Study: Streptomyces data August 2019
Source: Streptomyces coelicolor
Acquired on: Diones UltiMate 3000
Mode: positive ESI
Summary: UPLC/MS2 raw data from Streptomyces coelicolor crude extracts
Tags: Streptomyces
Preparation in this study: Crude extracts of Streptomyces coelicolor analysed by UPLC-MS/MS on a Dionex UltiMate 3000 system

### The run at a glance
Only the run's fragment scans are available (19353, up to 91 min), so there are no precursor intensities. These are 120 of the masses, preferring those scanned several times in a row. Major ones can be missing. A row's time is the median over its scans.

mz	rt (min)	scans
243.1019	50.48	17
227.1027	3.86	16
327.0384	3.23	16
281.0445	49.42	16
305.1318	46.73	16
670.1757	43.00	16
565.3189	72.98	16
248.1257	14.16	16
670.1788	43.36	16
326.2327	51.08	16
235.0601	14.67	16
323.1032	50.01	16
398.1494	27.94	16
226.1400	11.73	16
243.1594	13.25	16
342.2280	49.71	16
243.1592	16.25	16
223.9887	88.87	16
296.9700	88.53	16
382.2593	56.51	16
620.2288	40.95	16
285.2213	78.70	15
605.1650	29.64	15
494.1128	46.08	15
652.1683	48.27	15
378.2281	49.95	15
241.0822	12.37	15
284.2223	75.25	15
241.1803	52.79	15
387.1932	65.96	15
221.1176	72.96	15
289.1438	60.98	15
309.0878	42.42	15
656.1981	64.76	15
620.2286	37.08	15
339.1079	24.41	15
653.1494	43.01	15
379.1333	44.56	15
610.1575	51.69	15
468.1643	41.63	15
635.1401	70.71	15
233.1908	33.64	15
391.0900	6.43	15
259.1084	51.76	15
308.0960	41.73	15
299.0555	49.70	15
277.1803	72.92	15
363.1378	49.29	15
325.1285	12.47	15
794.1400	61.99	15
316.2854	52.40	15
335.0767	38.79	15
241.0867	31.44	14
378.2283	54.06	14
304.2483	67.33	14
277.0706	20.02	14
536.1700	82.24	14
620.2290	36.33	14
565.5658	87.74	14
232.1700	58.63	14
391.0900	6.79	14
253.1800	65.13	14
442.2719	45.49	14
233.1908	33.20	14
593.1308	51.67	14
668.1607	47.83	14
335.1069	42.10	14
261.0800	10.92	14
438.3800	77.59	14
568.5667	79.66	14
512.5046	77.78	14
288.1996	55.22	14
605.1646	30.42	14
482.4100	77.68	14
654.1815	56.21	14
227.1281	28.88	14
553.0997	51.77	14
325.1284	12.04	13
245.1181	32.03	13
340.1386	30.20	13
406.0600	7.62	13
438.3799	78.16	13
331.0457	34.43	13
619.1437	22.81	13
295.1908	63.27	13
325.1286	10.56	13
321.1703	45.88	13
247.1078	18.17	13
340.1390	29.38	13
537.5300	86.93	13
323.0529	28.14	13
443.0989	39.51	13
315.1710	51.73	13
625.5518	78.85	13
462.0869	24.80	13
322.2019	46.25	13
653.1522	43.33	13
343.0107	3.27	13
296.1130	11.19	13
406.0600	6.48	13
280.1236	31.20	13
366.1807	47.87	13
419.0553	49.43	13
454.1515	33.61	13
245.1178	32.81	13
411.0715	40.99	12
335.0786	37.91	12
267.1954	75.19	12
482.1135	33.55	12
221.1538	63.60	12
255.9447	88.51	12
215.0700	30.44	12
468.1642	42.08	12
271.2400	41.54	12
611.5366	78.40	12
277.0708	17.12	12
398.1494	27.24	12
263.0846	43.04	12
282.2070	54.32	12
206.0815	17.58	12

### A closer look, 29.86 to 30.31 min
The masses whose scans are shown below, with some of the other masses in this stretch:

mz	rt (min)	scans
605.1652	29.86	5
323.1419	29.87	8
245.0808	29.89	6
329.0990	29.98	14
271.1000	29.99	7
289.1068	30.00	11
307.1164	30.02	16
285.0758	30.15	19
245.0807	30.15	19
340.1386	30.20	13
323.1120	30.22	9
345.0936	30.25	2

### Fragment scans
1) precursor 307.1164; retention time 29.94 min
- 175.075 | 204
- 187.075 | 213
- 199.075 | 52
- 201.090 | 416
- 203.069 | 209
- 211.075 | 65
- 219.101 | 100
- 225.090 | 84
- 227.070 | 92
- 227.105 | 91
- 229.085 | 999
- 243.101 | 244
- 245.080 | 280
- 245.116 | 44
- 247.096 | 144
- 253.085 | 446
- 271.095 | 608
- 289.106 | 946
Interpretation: Ion C16H19O6+, likely [M+H]+ of C16H18O6; structure open. (p = 0.85).
Chance of each structure for C16H18O6 [M+H]+:
- Fogacin, CC1OC(CC(=O)O)Cc2cc3c(c(O)c21)C(=O)CCC3O 0.11
- none of these 0.89
Annotated peaks:
- 289.106 = C16H17O5+
- 271.095 = C16H15O4+
- 253.085 = C16H13O3+
- 247.096 = C14H15O4+
- 245.116 = C15H17O3+
- 245.080 = C14H13O4+
- 243.101 = C15H15O3+
- 229.085 = C14H13O3+
- 227.105 = C15H15O2+
- 227.070 = C14H11O3+
- 225.090 = C15H13O2+
- 219.101 = C13H15O3+
- 211.075 = C14H11O2+
- 203.069 = C12H11O3+
- 201.090 = C13H13O2+
- 199.075 = C13H11O2+
- 187.075 = C12H11O2+
- 175.075 = C11H11O2+

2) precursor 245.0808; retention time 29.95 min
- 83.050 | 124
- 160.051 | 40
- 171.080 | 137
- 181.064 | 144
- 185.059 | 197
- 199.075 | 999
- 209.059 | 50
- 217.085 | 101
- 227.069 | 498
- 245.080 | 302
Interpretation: Ion formula C14H13O4+; adduct and structure open. (p = 1.00).
Annotated peaks:
- 245.080 = precursor
- 227.069 = C14H11O3+
- 217.085 = C13H13O3+
- 209.059 = C14H9O2+
- 199.075 = C13H11O2+
- 185.059 = C12H9O2+
- 181.064 = C13H9O+
- 171.080 = C12H11O+
- 83.050 = C5H7O+

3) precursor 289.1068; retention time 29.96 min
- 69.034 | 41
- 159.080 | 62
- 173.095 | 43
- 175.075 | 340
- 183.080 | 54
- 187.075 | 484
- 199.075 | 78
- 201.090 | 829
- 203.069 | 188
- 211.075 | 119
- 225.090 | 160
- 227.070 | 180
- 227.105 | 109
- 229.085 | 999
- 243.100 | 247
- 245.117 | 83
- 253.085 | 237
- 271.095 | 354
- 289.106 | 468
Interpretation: Ion formula C16H17O5+; adduct and structure open. (p = 1.00).
Annotated peaks:
- 289.106 = precursor
- 271.095 = C16H15O4+
- 253.085 = C16H13O3+
- 245.117 = C15H17O3+
- 243.100 = C15H15O3+
- 229.085 = C14H13O3+
- 227.105 = C15H15O2+
- 227.070 = C14H11O3+
- 225.090 = C15H13O2+
- 211.075 = C14H11O2+
- 203.069 = C12H11O3+
- 201.090 = C13H13O2+
- 199.075 = C13H11O2+
- 187.075 = C12H11O2+
- 183.080 = C13H11O+
- 175.075 = C11H11O2+
- 173.095 = C12H13O+
- 159.080 = C11H11O+
- 69.034 = C4H5O+

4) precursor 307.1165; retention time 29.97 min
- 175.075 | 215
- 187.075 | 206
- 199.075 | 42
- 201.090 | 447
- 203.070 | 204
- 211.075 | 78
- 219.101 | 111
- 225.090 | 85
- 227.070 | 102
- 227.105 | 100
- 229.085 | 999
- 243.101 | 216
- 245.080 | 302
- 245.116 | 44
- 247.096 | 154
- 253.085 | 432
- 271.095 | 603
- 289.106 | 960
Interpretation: Ion C16H19O6+, likely [M+H]+ of C16H18O6; structure open. (p = 0.85).
Chance of each structure for C16H18O6 [M+H]+:
- Fogacin, CC1OC(CC(=O)O)Cc2cc3c(c(O)c21)C(=O)CCC3O 0.11
- none of these 0.89
Annotated peaks:
- 289.106 = C16H17O5+
- 271.095 = C16H15O4+
- 253.085 = C16H13O3+
- 247.096 = C14H15O4+
- 245.116 = C15H17O3+
- 245.080 = C14H13O4+
- 243.101 = C15H15O3+
- 229.085 = C14H13O3+
- 227.105 = C15H15O2+
- 227.070 = C14H11O3+
- 225.090 = C15H13O2+
- 219.101 = C13H15O3+
- 211.075 = C14H11O2+
- 203.070 = C12H11O3+
- 201.090 = C13H13O2+
- 199.075 = C13H11O2+
- 187.075 = C12H11O2+
- 175.075 = C11H11O2+

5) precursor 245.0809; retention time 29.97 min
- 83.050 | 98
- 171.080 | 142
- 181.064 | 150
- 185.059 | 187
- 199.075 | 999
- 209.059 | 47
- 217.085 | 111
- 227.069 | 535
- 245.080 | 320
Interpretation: Ion formula C14H13O4+; adduct and structure open. (p = 1.00).
Annotated peaks:
- 245.080 = precursor
- 227.069 = C14H11O3+
- 217.085 = C13H13O3+
- 209.059 = C14H9O2+
- 199.075 = C13H11O2+
- 185.059 = C12H9O2+
- 181.064 = C13H9O+
- 171.080 = C12H11O+
- 83.050 = C5H7O+

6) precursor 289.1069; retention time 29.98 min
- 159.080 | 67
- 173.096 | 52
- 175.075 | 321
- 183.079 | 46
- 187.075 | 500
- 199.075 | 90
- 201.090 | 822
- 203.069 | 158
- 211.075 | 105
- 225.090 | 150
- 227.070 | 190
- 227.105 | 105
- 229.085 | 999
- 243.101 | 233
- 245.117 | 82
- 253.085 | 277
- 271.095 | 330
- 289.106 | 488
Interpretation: Ion formula C16H17O5+; adduct and structure open. (p = 1.00).
Annotated peaks:
- 289.106 = precursor
- 271.095 = C16H15O4+
- 253.085 = C16H13O3+
- 245.117 = C15H17O3+
- 243.101 = C15H15O3+
- 229.085 = C14H13O3+
- 227.105 = C15H15O2+
- 227.070 = C14H11O3+
- 225.090 = C15H13O2+
- 211.075 = C14H11O2+
- 203.069 = C12H11O3+
- 201.090 = C13H13O2+
- 199.075 = C13H11O2+
- 187.075 = C12H11O2+
- 183.079 = C13H11O+
- 175.075 = C11H11O2+
- 173.096 = C12H13O+
- 159.080 = C11H11O+

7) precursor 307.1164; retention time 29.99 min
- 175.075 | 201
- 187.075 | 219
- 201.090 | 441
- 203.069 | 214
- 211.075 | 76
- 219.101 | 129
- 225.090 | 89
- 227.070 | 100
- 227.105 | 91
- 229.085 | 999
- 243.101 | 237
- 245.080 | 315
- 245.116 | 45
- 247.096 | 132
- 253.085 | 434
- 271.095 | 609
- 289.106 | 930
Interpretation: Ion C16H19O6+, likely [M+H]+ of C16H18O6; structure open. (p = 0.85).
Chance of each structure for C16H18O6 [M+H]+:
- Fogacin, CC1OC(CC(=O)O)Cc2cc3c(c(O)c21)C(=O)CCC3O 0.11
- none of these 0.89
Annotated peaks:
- 289.106 = C16H17O5+
- 271.095 = C16H15O4+
- 253.085 = C16H13O3+
- 247.096 = C14H15O4+
- 245.116 = C15H17O3+
- 245.080 = C14H13O4+
- 243.101 = C15H15O3+
- 229.085 = C14H13O3+
- 227.105 = C15H15O2+
- 227.070 = C14H11O3+
- 225.090 = C15H13O2+
- 219.101 = C13H15O3+
- 211.075 = C14H11O2+
- 203.069 = C12H11O3+
- 201.090 = C13H13O2+
- 187.075 = C12H11O2+
- 175.075 = C11H11O2+

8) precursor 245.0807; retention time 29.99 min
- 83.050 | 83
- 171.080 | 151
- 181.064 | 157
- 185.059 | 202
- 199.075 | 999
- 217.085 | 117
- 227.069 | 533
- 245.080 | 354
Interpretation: Ion formula C14H13O4+; adduct and structure open. (p = 1.00).
Annotated peaks:
- 245.080 = precursor
- 227.069 = C14H11O3+
- 217.085 = C13H13O3+
- 199.075 = C13H11O2+
- 185.059 = C12H9O2+
- 181.064 = C13H9O+
- 171.080 = C12H11O+
- 83.050 = C5H7O+

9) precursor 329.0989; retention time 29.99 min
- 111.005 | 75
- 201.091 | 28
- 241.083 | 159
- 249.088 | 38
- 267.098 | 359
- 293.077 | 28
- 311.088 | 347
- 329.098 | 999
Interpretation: Ion C16H18NaO6+, likely [M+Na]+ of C16H18O6; structure open. (p = 0.81).
Annotated peaks:
- 329.098 = precursor
- 311.088 = C16H16NaO5+
- 267.098 = C15H16NaO3+
- 249.088 = C15H14NaO2+
- 241.083 = C13H14NaO3+
- 201.091 = C13H13O2+
- 111.005 = C3H4NaO3+

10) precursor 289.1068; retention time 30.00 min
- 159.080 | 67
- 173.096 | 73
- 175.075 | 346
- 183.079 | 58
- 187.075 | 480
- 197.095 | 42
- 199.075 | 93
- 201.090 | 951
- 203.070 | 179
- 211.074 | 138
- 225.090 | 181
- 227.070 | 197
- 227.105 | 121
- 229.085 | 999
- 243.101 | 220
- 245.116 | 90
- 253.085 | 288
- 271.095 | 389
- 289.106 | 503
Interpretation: Ion formula C16H17O5+; adduct and structure open. (p = 1.00).
Annotated peaks:
- 289.106 = precursor
- 271.095 = C16H15O4+
- 253.085 = C16H13O3+
- 245.116 = C15H17O3+
- 243.101 = C15H15O3+
- 229.085 = C14H13O3+
- 227.070 = C14H11O3+
- 225.090 = C15H13O2+
- 211.074 = C14H11O2+
- 203.070 = C12H11O3+
- 201.090 = C13H13O2+
- 199.075 = C13H11O2+
- 197.095 = C14H13O+
- 187.075 = C12H11O2+
- 183.079 = C13H11O+
- 175.075 = C11H11O2+
- 173.096 = C12H13O+
- 159.080 = C11H11O+

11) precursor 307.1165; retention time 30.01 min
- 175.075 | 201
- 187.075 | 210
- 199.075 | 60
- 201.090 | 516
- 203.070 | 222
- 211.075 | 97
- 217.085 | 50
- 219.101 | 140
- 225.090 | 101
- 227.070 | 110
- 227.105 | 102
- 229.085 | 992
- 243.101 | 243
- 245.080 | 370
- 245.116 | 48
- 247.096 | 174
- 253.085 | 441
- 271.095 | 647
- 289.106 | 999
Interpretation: Ion C16H19O6+, likely [M+H]+ of C16H18O6; structure open. (p = 0.85).
Chance of each structure for C16H18O6 [M+H]+:
- Fogacin, CC1OC(CC(=O)O)Cc2cc3c(c(O)c21)C(=O)CCC3O 0.11
- none of these 0.89
Annotated peaks:
- 289.106 = C16H17O5+
- 271.095 = C16H15O4+
- 253.085 = C16H13O3+
- 247.096 = C14H15O4+
- 245.116 = C15H17O3+
- 245.080 = C14H13O4+
- 243.101 = C15H15O3+
- 229.085 = C14H13O3+
- 227.105 = C15H15O2+
- 227.070 = C14H11O3+
- 225.090 = C15H13O2+
- 219.101 = C13H15O3+
- 217.085 = C13H13O3+
- 211.075 = C14H11O2+
- 203.070 = C12H11O3+
- 201.090 = C13H13O2+
- 199.075 = C13H11O2+
- 187.075 = C12H11O2+
- 175.075 = C11H11O2+

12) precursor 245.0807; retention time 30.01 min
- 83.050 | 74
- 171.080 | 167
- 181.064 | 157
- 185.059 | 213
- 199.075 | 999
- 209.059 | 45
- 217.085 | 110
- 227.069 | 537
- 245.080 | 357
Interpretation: Ion formula C14H13O4+; adduct and structure open. (p = 1.00).
Annotated peaks:
- 245.080 = precursor
- 227.069 = C14H11O3+
- 217.085 = C13H13O3+
- 209.059 = C14H9O2+
- 199.075 = C13H11O2+
- 185.059 = C12H9O2+
- 181.064 = C13H9O+
- 171.080 = C12H11O+
- 83.050 = C5H7O+

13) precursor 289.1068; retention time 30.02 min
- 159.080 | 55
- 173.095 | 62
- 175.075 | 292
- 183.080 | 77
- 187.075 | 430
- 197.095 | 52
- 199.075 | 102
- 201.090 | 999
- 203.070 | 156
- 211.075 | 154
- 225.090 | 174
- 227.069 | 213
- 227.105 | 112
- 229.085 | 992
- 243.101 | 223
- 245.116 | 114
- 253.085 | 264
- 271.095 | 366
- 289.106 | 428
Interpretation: Ion formula C16H17O5+; adduct and structure open. (p = 1.00).
Annotated peaks:
- 289.106 = precursor
- 271.095 = C16H15O4+
- 253.085 = C16H13O3+
- 245.116 = C15H17O3+
- 243.101 = C15H15O3+
- 229.085 = C14H13O3+
- 227.069 = C14H11O3+
- 225.090 = C15H13O2+
- 211.075 = C14H11O2+
- 203.070 = C12H11O3+
- 201.090 = C13H13O2+
- 199.075 = C13H11O2+
- 197.095 = C14H13O+
- 187.075 = C12H11O2+
- 183.080 = C13H11O+
- 175.075 = C11H11O2+
- 173.095 = C12H13O+
- 159.080 = C11H11O+

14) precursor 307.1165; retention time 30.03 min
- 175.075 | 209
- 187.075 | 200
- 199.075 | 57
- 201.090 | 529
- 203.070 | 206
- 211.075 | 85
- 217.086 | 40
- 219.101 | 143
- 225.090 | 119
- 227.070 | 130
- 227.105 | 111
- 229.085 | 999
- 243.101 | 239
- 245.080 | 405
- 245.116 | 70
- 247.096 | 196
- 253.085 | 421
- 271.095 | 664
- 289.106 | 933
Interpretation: Ion C16H19O6+, likely [M+H]+ of C16H18O6; structure open. (p = 0.85).
Chance of each structure for C16H18O6 [M+H]+:
- Fogacin, CC1OC(CC(=O)O)Cc2cc3c(c(O)c21)C(=O)CCC3O 0.11
- none of these 0.89
Annotated peaks:
- 289.106 = C16H17O5+
- 271.095 = C16H15O4+
- 253.085 = C16H13O3+
- 247.096 = C14H15O4+
- 245.116 = C15H17O3+
- 245.080 = C14H13O4+
- 243.101 = C15H15O3+
- 229.085 = C14H13O3+
- 227.105 = C15H15O2+
- 227.070 = C14H11O3+
- 225.090 = C15H13O2+
- 219.101 = C13H15O3+
- 217.086 = C13H13O3+
- 211.075 = C14H11O2+
- 203.070 = C12H11O3+
- 201.090 = C13H13O2+
- 199.075 = C13H11O2+
- 187.075 = C12H11O2+
- 175.075 = C11H11O2+

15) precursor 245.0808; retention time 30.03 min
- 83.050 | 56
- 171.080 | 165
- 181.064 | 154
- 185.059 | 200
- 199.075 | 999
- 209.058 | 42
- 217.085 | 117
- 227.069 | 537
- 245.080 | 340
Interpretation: Ion formula C14H13O4+; adduct and structure open. (p = 1.00).
Annotated peaks:
- 245.080 = precursor
- 227.069 = C14H11O3+
- 217.085 = C13H13O3+
- 209.058 = C14H9O2+
- 199.075 = C13H11O2+
- 185.059 = C12H9O2+
- 181.064 = C13H9O+
- 171.080 = C12H11O+
- 83.050 = C5H7O+

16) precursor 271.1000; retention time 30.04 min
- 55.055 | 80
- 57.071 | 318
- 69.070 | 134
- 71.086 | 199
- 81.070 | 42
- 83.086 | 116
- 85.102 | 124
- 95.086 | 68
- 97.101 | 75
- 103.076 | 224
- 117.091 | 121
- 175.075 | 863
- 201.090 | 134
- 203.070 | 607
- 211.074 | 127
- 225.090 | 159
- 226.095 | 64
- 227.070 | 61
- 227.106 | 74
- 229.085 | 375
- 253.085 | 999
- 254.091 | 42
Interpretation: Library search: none. Formula: undetermined. Small ions: 103.076 C5H11O2+, 97.101 C7H13+, 95.086 C7H11+, 85.102 C6H13+, 83.086 C6H11+, 71.086 C5H11+, 69.070 C5H9+, 55.055 C4H7+.

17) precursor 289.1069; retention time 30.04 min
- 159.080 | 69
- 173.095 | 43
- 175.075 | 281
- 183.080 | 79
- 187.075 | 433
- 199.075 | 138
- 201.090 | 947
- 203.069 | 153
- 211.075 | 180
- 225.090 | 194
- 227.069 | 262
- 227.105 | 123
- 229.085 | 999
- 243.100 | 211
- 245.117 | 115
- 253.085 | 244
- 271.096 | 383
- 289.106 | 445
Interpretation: Ion formula C16H17O5+; adduct and structure open. (p = 1.00).
Annotated peaks:
- 289.106 = precursor
- 271.096 = C16H15O4+
- 253.085 = C16H13O3+
- 245.117 = C15H17O3+
- 243.100 = C15H15O3+
- 229.085 = C14H13O3+
- 227.069 = C14H11O3+
- 225.090 = C15H13O2+
- 211.075 = C14H11O2+
- 203.069 = C12H11O3+
- 201.090 = C13H13O2+
- 199.075 = C13H11O2+
- 187.075 = C12H11O2+
- 183.080 = C13H11O+
- 175.075 = C11H11O2+
- 173.095 = C12H13O+
- 159.080 = C11H11O+

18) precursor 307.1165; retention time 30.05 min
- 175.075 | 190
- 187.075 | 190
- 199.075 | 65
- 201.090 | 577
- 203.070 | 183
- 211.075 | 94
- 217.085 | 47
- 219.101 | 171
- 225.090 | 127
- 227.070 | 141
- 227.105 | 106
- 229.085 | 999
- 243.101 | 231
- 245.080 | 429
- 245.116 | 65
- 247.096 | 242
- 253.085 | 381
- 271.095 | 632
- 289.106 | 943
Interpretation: Ion C16H19O6+, likely [M+H]+ of C16H18O6; structure open. (p = 0.85).
Chance of each structure for C16H18O6 [M+H]+:
- Fogacin, CC1OC(CC(=O)O)Cc2cc3c(c(O)c21)C(=O)CCC3O 0.11
- none of these 0.89
Annotated peaks:
- 289.106 = C16H17O5+
- 271.095 = C16H15O4+
- 253.085 = C16H13O3+
- 247.096 = C14H15O4+
- 245.116 = C15H17O3+
- 245.080 = C14H13O4+
- 243.101 = C15H15O3+
- 229.085 = C14H13O3+
- 227.105 = C15H15O2+
- 227.070 = C14H11O3+
- 225.090 = C15H13O2+
- 219.101 = C13H15O3+
- 217.085 = C13H13O3+
- 211.075 = C14H11O2+
- 203.070 = C12H11O3+
- 201.090 = C13H13O2+
- 199.075 = C13H11O2+
- 187.075 = C12H11O2+
- 175.075 = C11H11O2+

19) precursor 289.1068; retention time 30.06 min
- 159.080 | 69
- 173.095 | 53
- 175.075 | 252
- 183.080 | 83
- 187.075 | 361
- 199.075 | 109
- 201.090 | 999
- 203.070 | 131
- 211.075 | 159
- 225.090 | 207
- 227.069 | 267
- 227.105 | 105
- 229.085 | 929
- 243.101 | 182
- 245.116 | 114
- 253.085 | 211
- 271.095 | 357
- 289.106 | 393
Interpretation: Ion formula C16H17O5+; adduct and structure open. (p = 1.00).
Annotated peaks:
- 289.106 = precursor
- 271.095 = C16H15O4+
- 253.085 = C16H13O3+
- 245.116 = C15H17O3+
- 243.101 = C15H15O3+
- 229.085 = C14H13O3+
- 227.069 = C14H11O3+
- 225.090 = C15H13O2+
- 211.075 = C14H11O2+
- 203.070 = C12H11O3+
- 201.090 = C13H13O2+
- 199.075 = C13H11O2+
- 187.075 = C12H11O2+
- 183.080 = C13H11O+
- 175.075 = C11H11O2+
- 173.095 = C12H13O+
- 159.080 = C11H11O+

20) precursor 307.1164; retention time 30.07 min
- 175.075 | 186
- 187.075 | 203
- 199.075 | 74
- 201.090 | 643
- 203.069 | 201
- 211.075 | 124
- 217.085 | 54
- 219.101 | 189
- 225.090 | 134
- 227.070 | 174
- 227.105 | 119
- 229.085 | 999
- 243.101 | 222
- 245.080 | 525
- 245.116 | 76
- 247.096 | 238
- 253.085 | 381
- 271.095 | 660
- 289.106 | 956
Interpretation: Ion C16H19O6+, likely [M+H]+ of C16H18O6; structure open. (p = 0.85).
Chance of each structure for C16H18O6 [M+H]+:
- Fogacin, CC1OC(CC(=O)O)Cc2cc3c(c(O)c21)C(=O)CCC3O 0.11
- none of these 0.89
Annotated peaks:
- 289.106 = C16H17O5+
- 271.095 = C16H15O4+
- 253.085 = C16H13O3+
- 247.096 = C14H15O4+
- 245.116 = C15H17O3+
- 245.080 = C14H13O4+
- 243.101 = C15H15O3+
- 229.085 = C14H13O3+
- 227.105 = C15H15O2+
- 227.070 = C14H11O3+
- 225.090 = C15H13O2+
- 219.101 = C13H15O3+
- 217.085 = C13H13O3+
- 211.075 = C14H11O2+
- 203.069 = C12H11O3+
- 201.090 = C13H13O2+
- 199.075 = C13H11O2+
- 187.075 = C12H11O2+
- 175.075 = C11H11O2+

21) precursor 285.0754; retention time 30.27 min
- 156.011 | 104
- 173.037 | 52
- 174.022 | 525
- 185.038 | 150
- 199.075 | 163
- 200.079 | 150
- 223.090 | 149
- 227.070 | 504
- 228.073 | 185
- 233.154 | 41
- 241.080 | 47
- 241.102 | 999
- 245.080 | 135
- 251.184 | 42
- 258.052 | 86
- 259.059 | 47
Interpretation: Ion formula probably C16H13O5+. Much of the strong signal is not assigned to this ion.

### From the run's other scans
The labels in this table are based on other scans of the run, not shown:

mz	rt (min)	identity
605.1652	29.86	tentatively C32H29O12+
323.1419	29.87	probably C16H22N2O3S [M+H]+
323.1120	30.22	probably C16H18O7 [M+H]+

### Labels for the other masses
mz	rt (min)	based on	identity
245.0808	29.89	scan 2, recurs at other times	C14H13O4+ (perhaps background, or a peak's tail)
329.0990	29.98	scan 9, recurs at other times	probably C16H18O6 [M+Na]+ (perhaps background, or a peak's tail)
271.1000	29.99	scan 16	no label
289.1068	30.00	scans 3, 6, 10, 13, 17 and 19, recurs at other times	C16H17O5+ (perhaps background, or a peak's tail)
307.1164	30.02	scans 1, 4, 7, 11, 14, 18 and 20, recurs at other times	probably C16H18O6 [M+H]+ (perhaps background, or a peak's tail)
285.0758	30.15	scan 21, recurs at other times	tentatively C16H13O5+ (the spectrum may be mixed) (perhaps background, or a peak's tail)
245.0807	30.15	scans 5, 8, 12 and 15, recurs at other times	C14H13O4+ (perhaps background, or a peak's tail)
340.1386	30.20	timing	probably [M+NH4]+ of the molecule that gives 323.1120 (C16H18O7)
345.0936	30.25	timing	probably [M+Na]+ of the molecule that gives 323.1120 (C16H18O7)

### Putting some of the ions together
- At 30.22 min, 3 masses probably come from one molecule, C16H18O7: 323.1120 [M+H]+, 345.0936 [M+Na]+ and 340.1386 [M+NH4]+.